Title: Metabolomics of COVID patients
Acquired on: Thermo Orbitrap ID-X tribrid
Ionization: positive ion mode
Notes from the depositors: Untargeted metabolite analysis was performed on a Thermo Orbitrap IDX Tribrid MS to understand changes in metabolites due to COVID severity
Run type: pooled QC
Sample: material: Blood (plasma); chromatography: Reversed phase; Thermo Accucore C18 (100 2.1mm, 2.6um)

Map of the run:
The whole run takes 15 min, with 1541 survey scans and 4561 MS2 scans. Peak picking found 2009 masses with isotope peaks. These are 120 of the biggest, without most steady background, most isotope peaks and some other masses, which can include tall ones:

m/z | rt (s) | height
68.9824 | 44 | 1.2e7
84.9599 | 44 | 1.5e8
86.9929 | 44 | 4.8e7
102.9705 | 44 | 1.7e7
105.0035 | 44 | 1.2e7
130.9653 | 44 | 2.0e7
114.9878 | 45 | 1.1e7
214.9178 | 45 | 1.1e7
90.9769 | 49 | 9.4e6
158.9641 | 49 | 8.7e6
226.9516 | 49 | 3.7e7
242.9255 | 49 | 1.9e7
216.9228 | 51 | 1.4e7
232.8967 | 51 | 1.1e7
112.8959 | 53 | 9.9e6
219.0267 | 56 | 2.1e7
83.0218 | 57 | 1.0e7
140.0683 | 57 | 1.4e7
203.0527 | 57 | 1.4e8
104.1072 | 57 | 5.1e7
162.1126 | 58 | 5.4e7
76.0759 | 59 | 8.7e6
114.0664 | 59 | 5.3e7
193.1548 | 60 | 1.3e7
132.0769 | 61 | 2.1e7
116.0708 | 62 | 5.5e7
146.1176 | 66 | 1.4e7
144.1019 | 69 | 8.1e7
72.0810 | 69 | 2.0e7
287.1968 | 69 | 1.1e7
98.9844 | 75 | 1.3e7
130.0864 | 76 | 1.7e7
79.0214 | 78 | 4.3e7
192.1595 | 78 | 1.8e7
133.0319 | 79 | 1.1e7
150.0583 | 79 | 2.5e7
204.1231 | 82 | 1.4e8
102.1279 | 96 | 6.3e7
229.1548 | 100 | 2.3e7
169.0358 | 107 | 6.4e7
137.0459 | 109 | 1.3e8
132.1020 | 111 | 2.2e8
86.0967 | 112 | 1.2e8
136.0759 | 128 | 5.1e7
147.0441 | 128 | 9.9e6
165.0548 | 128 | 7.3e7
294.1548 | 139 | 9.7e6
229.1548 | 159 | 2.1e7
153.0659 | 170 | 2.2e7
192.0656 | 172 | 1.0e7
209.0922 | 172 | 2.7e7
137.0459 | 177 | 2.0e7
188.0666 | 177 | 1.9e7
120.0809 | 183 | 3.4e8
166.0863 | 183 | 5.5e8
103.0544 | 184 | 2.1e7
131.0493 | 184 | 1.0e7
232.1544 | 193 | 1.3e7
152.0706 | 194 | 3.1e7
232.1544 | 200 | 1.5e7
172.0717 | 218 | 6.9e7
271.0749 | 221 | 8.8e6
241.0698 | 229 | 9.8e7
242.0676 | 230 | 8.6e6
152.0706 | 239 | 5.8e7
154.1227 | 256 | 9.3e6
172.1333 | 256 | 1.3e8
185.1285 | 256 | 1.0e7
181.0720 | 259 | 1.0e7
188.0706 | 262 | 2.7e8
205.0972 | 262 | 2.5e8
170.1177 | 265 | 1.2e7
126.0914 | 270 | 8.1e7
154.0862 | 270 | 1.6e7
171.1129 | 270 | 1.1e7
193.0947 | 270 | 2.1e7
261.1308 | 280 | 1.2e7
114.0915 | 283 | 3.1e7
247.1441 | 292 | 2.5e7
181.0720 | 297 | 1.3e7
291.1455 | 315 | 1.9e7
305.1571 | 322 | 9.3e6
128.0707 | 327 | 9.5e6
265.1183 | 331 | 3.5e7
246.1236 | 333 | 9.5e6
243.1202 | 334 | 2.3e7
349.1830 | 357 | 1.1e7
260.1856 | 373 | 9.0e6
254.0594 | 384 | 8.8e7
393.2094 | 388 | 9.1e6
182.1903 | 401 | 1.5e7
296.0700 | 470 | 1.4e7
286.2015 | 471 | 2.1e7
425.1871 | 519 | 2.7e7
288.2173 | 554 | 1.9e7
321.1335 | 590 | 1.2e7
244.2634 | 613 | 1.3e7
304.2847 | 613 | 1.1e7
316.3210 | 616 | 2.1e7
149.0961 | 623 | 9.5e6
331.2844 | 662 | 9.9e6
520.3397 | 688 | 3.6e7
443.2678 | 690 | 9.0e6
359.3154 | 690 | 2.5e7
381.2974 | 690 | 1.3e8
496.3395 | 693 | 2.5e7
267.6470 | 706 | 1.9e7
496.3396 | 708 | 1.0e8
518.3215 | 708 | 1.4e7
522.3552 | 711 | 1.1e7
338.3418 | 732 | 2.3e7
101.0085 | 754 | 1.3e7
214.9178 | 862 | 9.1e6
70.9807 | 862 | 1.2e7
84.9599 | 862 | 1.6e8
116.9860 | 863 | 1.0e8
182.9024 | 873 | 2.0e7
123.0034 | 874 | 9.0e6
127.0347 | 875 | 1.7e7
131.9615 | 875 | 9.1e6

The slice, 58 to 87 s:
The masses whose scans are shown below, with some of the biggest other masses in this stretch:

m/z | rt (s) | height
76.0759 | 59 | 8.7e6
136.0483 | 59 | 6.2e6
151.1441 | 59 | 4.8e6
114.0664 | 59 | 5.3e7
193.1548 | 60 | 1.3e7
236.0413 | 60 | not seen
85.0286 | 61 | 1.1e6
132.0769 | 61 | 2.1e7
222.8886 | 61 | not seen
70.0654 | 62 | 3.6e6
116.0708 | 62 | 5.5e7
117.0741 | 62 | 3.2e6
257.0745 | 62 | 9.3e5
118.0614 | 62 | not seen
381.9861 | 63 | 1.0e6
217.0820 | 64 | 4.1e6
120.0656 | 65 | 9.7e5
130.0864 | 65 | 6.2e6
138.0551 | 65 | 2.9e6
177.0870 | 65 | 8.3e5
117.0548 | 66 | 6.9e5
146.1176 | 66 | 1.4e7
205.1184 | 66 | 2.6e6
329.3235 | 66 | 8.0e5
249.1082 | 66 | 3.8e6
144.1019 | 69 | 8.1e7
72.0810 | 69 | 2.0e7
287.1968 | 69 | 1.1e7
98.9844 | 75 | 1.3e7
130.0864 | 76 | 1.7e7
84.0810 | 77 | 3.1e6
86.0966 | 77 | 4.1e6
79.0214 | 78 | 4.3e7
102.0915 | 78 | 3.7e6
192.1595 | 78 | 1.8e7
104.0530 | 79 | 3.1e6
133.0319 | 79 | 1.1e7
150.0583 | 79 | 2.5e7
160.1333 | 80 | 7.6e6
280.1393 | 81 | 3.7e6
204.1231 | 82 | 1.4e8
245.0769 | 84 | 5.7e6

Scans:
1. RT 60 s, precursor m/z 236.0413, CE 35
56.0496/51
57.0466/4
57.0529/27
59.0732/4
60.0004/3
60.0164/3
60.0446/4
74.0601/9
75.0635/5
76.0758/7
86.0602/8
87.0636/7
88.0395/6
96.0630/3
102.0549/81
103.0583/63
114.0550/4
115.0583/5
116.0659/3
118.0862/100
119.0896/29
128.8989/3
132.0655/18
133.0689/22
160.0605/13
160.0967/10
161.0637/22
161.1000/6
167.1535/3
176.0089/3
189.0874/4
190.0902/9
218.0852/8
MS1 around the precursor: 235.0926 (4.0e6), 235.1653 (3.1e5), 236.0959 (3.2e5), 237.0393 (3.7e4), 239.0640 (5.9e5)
Small ions: 160.0605 C6H10NO4+, 132.0655 C5H10NO3+, 102.0549 C4H8NO2+, 88.0395 C3H6NO2+, 86.0602 C4H8NO+, 76.0758 C3H10NO+, 74.0601 C3H8NO+, 56.0496 C3H6N+.

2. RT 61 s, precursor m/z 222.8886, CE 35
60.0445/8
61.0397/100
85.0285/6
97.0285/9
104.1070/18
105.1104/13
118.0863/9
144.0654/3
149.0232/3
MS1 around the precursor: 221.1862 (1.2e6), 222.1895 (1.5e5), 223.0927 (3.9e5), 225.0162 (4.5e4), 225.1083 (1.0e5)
Not annotated.

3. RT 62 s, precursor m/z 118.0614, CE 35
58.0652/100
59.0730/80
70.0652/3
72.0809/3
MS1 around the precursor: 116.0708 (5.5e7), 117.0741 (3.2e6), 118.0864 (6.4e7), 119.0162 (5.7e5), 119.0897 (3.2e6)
Ion C3H8N3O2+, likely [M+H]+ of C3H7N3O2; structure open.

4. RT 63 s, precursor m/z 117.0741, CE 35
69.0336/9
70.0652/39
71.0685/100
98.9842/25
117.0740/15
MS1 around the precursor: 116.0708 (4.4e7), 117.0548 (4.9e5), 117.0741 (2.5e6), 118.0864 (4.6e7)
The ion is C5H10NO2+. What was isolated is the M+1 isotope of that ion.

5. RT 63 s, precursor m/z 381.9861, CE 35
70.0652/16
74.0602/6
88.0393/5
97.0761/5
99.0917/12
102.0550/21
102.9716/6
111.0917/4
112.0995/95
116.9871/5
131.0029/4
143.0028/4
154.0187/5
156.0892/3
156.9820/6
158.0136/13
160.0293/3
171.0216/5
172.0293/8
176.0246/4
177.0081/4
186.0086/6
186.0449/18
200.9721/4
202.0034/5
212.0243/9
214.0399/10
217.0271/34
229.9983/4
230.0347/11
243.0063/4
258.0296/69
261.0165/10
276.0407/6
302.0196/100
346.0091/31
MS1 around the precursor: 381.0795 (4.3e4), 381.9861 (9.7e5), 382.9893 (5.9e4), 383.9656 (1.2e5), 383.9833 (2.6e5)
Mass differences fit HCl to 346.0091, HPO3 to 302.0196. Small ions: 102.0550 C4H8NO2+, 99.0917 C5H11N2+, 97.0761 C5H9N2+, 74.0602 C3H8NO+, 70.0652 C4H8N+. Possible markers: 70.0652 (proline immonium).

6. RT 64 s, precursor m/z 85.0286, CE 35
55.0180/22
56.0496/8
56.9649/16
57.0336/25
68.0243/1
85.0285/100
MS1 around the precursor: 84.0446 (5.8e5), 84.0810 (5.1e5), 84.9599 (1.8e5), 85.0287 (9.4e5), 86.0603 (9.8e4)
The ion is C4H5O2+. Estimated probability 0.99.
Assigned peaks: 55.0180 C3H3O+ (CH2O lost); 57.0336 C3H5O+ (CO lost); 85.0285 C4H5O2+ (precursor)

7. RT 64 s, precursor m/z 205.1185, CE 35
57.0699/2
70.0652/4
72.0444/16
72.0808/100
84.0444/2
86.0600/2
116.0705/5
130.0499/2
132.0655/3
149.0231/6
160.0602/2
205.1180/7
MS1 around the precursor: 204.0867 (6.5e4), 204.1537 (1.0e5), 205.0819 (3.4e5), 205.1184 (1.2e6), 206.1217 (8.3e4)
Ion C8H17N2O4+, likely [M+H]+ of C8H16N2O4; structure open. Estimated probability 0.98. Class: Carboxylic acids and derivatives.
Assigned peaks: 72.0444 C3H6NO+; 72.0808 C4H10N+; 116.0705 C5H10NO2+ (C3H7NO2 lost); 205.1180 C8H17N2O4+ (precursor)
Candidates for C8H16N2O4 [M+H]+, with the chance of each: 2-[carboxymethyl-[2-(dimethylamino)ethyl]amino]acetic acid, CN(C)CCN(CC(=O)O)CC(=O)O 0.14; none of these 0.86

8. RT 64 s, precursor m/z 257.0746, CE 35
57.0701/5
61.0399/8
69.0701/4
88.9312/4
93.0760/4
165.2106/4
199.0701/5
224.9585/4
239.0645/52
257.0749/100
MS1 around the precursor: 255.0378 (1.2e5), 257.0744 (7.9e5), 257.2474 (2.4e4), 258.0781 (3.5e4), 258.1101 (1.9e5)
Tentatively Ethylenediaminetriacetic acid, O=C(O)CNCCN(CC(=O)O)CC(=O)O (C8H14N2O6, [M+Na]+). Estimated probability 0.66. Class: Carboxylic acids and derivatives. This ion alone may not settle the call.
Assigned peaks: 57.0701 C4H9+; 69.0701 C5H9+; 239.0645 C8H12N2NaO5+ (H2O lost); 257.0749 C8H14N2NaO6+ (precursor)

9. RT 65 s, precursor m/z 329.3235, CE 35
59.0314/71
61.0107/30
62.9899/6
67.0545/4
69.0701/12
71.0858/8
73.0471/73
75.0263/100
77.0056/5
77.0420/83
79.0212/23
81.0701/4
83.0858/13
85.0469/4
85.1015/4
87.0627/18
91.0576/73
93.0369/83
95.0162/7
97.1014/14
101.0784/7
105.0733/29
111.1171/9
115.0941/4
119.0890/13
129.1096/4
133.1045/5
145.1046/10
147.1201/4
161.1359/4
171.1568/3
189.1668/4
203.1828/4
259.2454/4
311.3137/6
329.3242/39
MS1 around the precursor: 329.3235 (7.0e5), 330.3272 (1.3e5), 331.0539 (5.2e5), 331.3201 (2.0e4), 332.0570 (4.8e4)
Small ions: 111.1171 C8H15+, 97.1014 C7H13+, 83.0858 C6H11+, 71.0858 C5H11+, 69.0701 C5H9+.

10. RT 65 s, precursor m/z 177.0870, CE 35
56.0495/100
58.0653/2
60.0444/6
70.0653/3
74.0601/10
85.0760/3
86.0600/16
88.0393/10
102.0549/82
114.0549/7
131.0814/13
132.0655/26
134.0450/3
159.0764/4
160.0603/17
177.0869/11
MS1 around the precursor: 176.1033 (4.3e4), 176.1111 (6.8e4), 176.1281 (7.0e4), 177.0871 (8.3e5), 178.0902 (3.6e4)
Ion C6H13N2O4+, likely [M+H]+ of C6H12N2O4; structure open. Estimated probability 0.95. Class: Carboxylic acids and derivatives.
Assigned peaks: 56.0495 C3H6N+; 60.0444 C2H6NO+; 74.0601 C3H8NO+; 86.0600 C4H8NO+ (C2H5NO3 lost); 88.0393 C3H6NO2+ (C3H7NO2 lost); 102.0549 C4H8NO2+ (C2H5NO2 lost); 114.0549 C5H8NO2+ (CH5NO2 lost); 131.0814 C5H11N2O2+ (CH2O2 lost); 132.0655 C5H10NO3+ (CH3NO lost); 159.0764 C6H11N2O3+ (H2O lost); 160.0603 C6H10NO4+ (NH3 lost); 177.0869 C6H13N2O4+ (precursor)
Candidates for C6H12N2O4 [M+H]+, with the chance of each: Ethylenediaminediacetic acid, O=C(O)CNCCNCC(=O)O 0.55; 2-[2-aminoethyl(carboxymethyl)amino]acetic acid, NCCN(CC(=O)O)CC(=O)O 0.11; none of these 0.34

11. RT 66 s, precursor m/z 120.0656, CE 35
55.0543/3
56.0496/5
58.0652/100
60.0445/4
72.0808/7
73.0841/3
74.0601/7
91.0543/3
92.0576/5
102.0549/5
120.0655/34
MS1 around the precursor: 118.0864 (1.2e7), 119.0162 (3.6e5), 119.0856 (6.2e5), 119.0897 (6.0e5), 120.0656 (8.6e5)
The ion is C4H10NO3+. Estimated probability 1.00. Class: Carboxylic acids and derivatives.
Assigned peaks: 56.0496 C3H6N+ (CH2O2 + H2O lost); 58.0652 C3H8N+ (CH2O3 lost); 74.0601 C3H8NO+ (CH2O2 lost); 102.0549 C4H8NO2+ (H2O lost); 120.0655 C4H10NO3+ (precursor)
Candidates for C4H9NO3 [M+H]+, with the chance of each: 2-hydroxy-N,N-dimethyl-2-oxoethanamine oxide, C[N+](C)([O-])CC(=O)O (in silico) 0.07; 2-[hydroxy(methyl)amino]propanoic acid, CC(C(=O)O)N(C)O (in silico) 0.04; none of these 0.89

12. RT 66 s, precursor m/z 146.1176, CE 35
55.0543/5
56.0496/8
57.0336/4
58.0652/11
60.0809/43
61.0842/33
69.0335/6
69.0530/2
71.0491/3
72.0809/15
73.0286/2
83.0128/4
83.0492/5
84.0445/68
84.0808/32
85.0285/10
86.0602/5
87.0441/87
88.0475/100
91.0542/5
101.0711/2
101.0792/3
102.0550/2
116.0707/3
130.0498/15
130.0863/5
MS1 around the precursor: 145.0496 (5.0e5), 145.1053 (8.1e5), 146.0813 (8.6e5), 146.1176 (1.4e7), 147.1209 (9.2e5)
The ion is C7H16NO2+. Estimated probability 1.00.
Assigned peaks: 55.0543 C4H7+ (C3H9NO2 lost); 56.0496 C3H6N+ (C4H10O2 lost); 58.0652 C3H8N+ (C4H8O2 lost); 60.0809 C3H10N+ (C4H6O2 lost); 69.0335 C4H5O+; 72.0809 C4H10N+ (C3H6O2 lost); 83.0492 C5H7O+; 84.0445 C4H6NO+; 84.0808 C5H10N+ (C2H6O2 lost); 86.0602 C4H8NO+ (C3H8O lost); 87.0441 C4H7O2+ (C3H9N lost); 130.0863 C6H12NO2+ (CH4 lost)
Candidates for C7H16NO2 [M]+, with the chance of each: Acetylcholine, CC(=O)OCC[N+](C)(C)C 0.06; Deoxycarnitine, C[N+](C)(C)CCCC(=O)O 0.04; 2-formyloxypropyl(trimethyl)azanium, CC(C[N+](C)(C)C)OC=O 0.03; none of these 0.87

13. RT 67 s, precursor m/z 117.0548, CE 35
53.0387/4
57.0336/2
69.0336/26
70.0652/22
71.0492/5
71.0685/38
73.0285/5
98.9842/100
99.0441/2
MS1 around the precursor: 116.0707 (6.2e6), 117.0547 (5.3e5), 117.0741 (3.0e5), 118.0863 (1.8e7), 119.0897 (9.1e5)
Small ions: 71.0492 C4H7O+, 69.0336 C4H5O+.

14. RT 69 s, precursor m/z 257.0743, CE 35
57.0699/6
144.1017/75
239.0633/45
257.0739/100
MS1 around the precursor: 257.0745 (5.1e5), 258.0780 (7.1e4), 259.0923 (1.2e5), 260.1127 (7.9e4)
Tentatively Ethylenediaminetriacetic acid, O=C(O)CNCCN(CC(=O)O)CC(=O)O (C8H14N2O6, [M+Na]+). Estimated probability 0.66. Class: Carboxylic acids and derivatives. This ion alone may not settle the call.
Assigned peaks: 57.0699 C4H9+; 144.1017 C7H14NO2+; 239.0633 C8H12N2NaO5+ (H2O lost); 257.0739 C8H14N2NaO6+ (precursor)

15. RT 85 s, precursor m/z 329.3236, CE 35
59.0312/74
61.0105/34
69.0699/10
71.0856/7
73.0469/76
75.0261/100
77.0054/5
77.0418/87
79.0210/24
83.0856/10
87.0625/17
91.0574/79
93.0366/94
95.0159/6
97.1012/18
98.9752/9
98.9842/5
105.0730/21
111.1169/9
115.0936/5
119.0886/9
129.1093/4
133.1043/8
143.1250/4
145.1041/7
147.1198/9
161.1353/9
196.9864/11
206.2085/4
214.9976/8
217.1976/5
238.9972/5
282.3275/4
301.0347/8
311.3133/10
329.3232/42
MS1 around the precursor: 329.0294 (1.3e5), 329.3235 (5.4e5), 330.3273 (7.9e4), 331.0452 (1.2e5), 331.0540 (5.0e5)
Small ions: 111.1169 C8H15+, 97.1012 C7H13+, 83.0856 C6H11+, 71.0856 C5H11+, 69.0699 C5H9+.

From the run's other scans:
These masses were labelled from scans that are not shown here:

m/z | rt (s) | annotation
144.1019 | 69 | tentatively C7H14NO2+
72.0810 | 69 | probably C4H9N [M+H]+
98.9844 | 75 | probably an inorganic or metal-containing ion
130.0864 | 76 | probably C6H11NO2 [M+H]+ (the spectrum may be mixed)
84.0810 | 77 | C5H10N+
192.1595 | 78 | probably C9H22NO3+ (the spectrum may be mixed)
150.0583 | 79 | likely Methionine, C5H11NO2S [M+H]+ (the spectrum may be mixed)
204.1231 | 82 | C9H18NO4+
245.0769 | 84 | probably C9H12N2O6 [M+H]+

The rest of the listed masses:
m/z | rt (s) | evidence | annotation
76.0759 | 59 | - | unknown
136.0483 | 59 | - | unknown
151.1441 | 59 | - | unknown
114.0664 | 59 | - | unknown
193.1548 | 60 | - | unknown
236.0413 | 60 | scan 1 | unknown
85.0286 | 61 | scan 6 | C4H5O2+
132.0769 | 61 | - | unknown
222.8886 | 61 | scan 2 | unknown
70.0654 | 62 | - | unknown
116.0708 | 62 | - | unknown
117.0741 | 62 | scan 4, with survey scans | probably an isotope peak of 116.0708
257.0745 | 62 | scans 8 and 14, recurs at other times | tentatively Ethylenediaminetriacetic acid, C8H14N2O6 [M+Na]+ (perhaps background, or a peak's tail)
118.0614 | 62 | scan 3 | probably C3H7N3O2 [M+H]+ (not in the survey scan, so doubtful)
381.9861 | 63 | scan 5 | unknown
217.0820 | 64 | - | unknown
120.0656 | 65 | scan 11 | C4H10NO3+
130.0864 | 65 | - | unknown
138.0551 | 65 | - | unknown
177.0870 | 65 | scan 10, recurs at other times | probably C6H12N2O4 [M+H]+ (perhaps background, or a peak's tail)
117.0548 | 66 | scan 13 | unknown
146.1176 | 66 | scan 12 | C7H16NO2+
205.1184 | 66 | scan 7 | probably C8H16N2O4 [M+H]+
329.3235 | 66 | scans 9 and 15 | unknown
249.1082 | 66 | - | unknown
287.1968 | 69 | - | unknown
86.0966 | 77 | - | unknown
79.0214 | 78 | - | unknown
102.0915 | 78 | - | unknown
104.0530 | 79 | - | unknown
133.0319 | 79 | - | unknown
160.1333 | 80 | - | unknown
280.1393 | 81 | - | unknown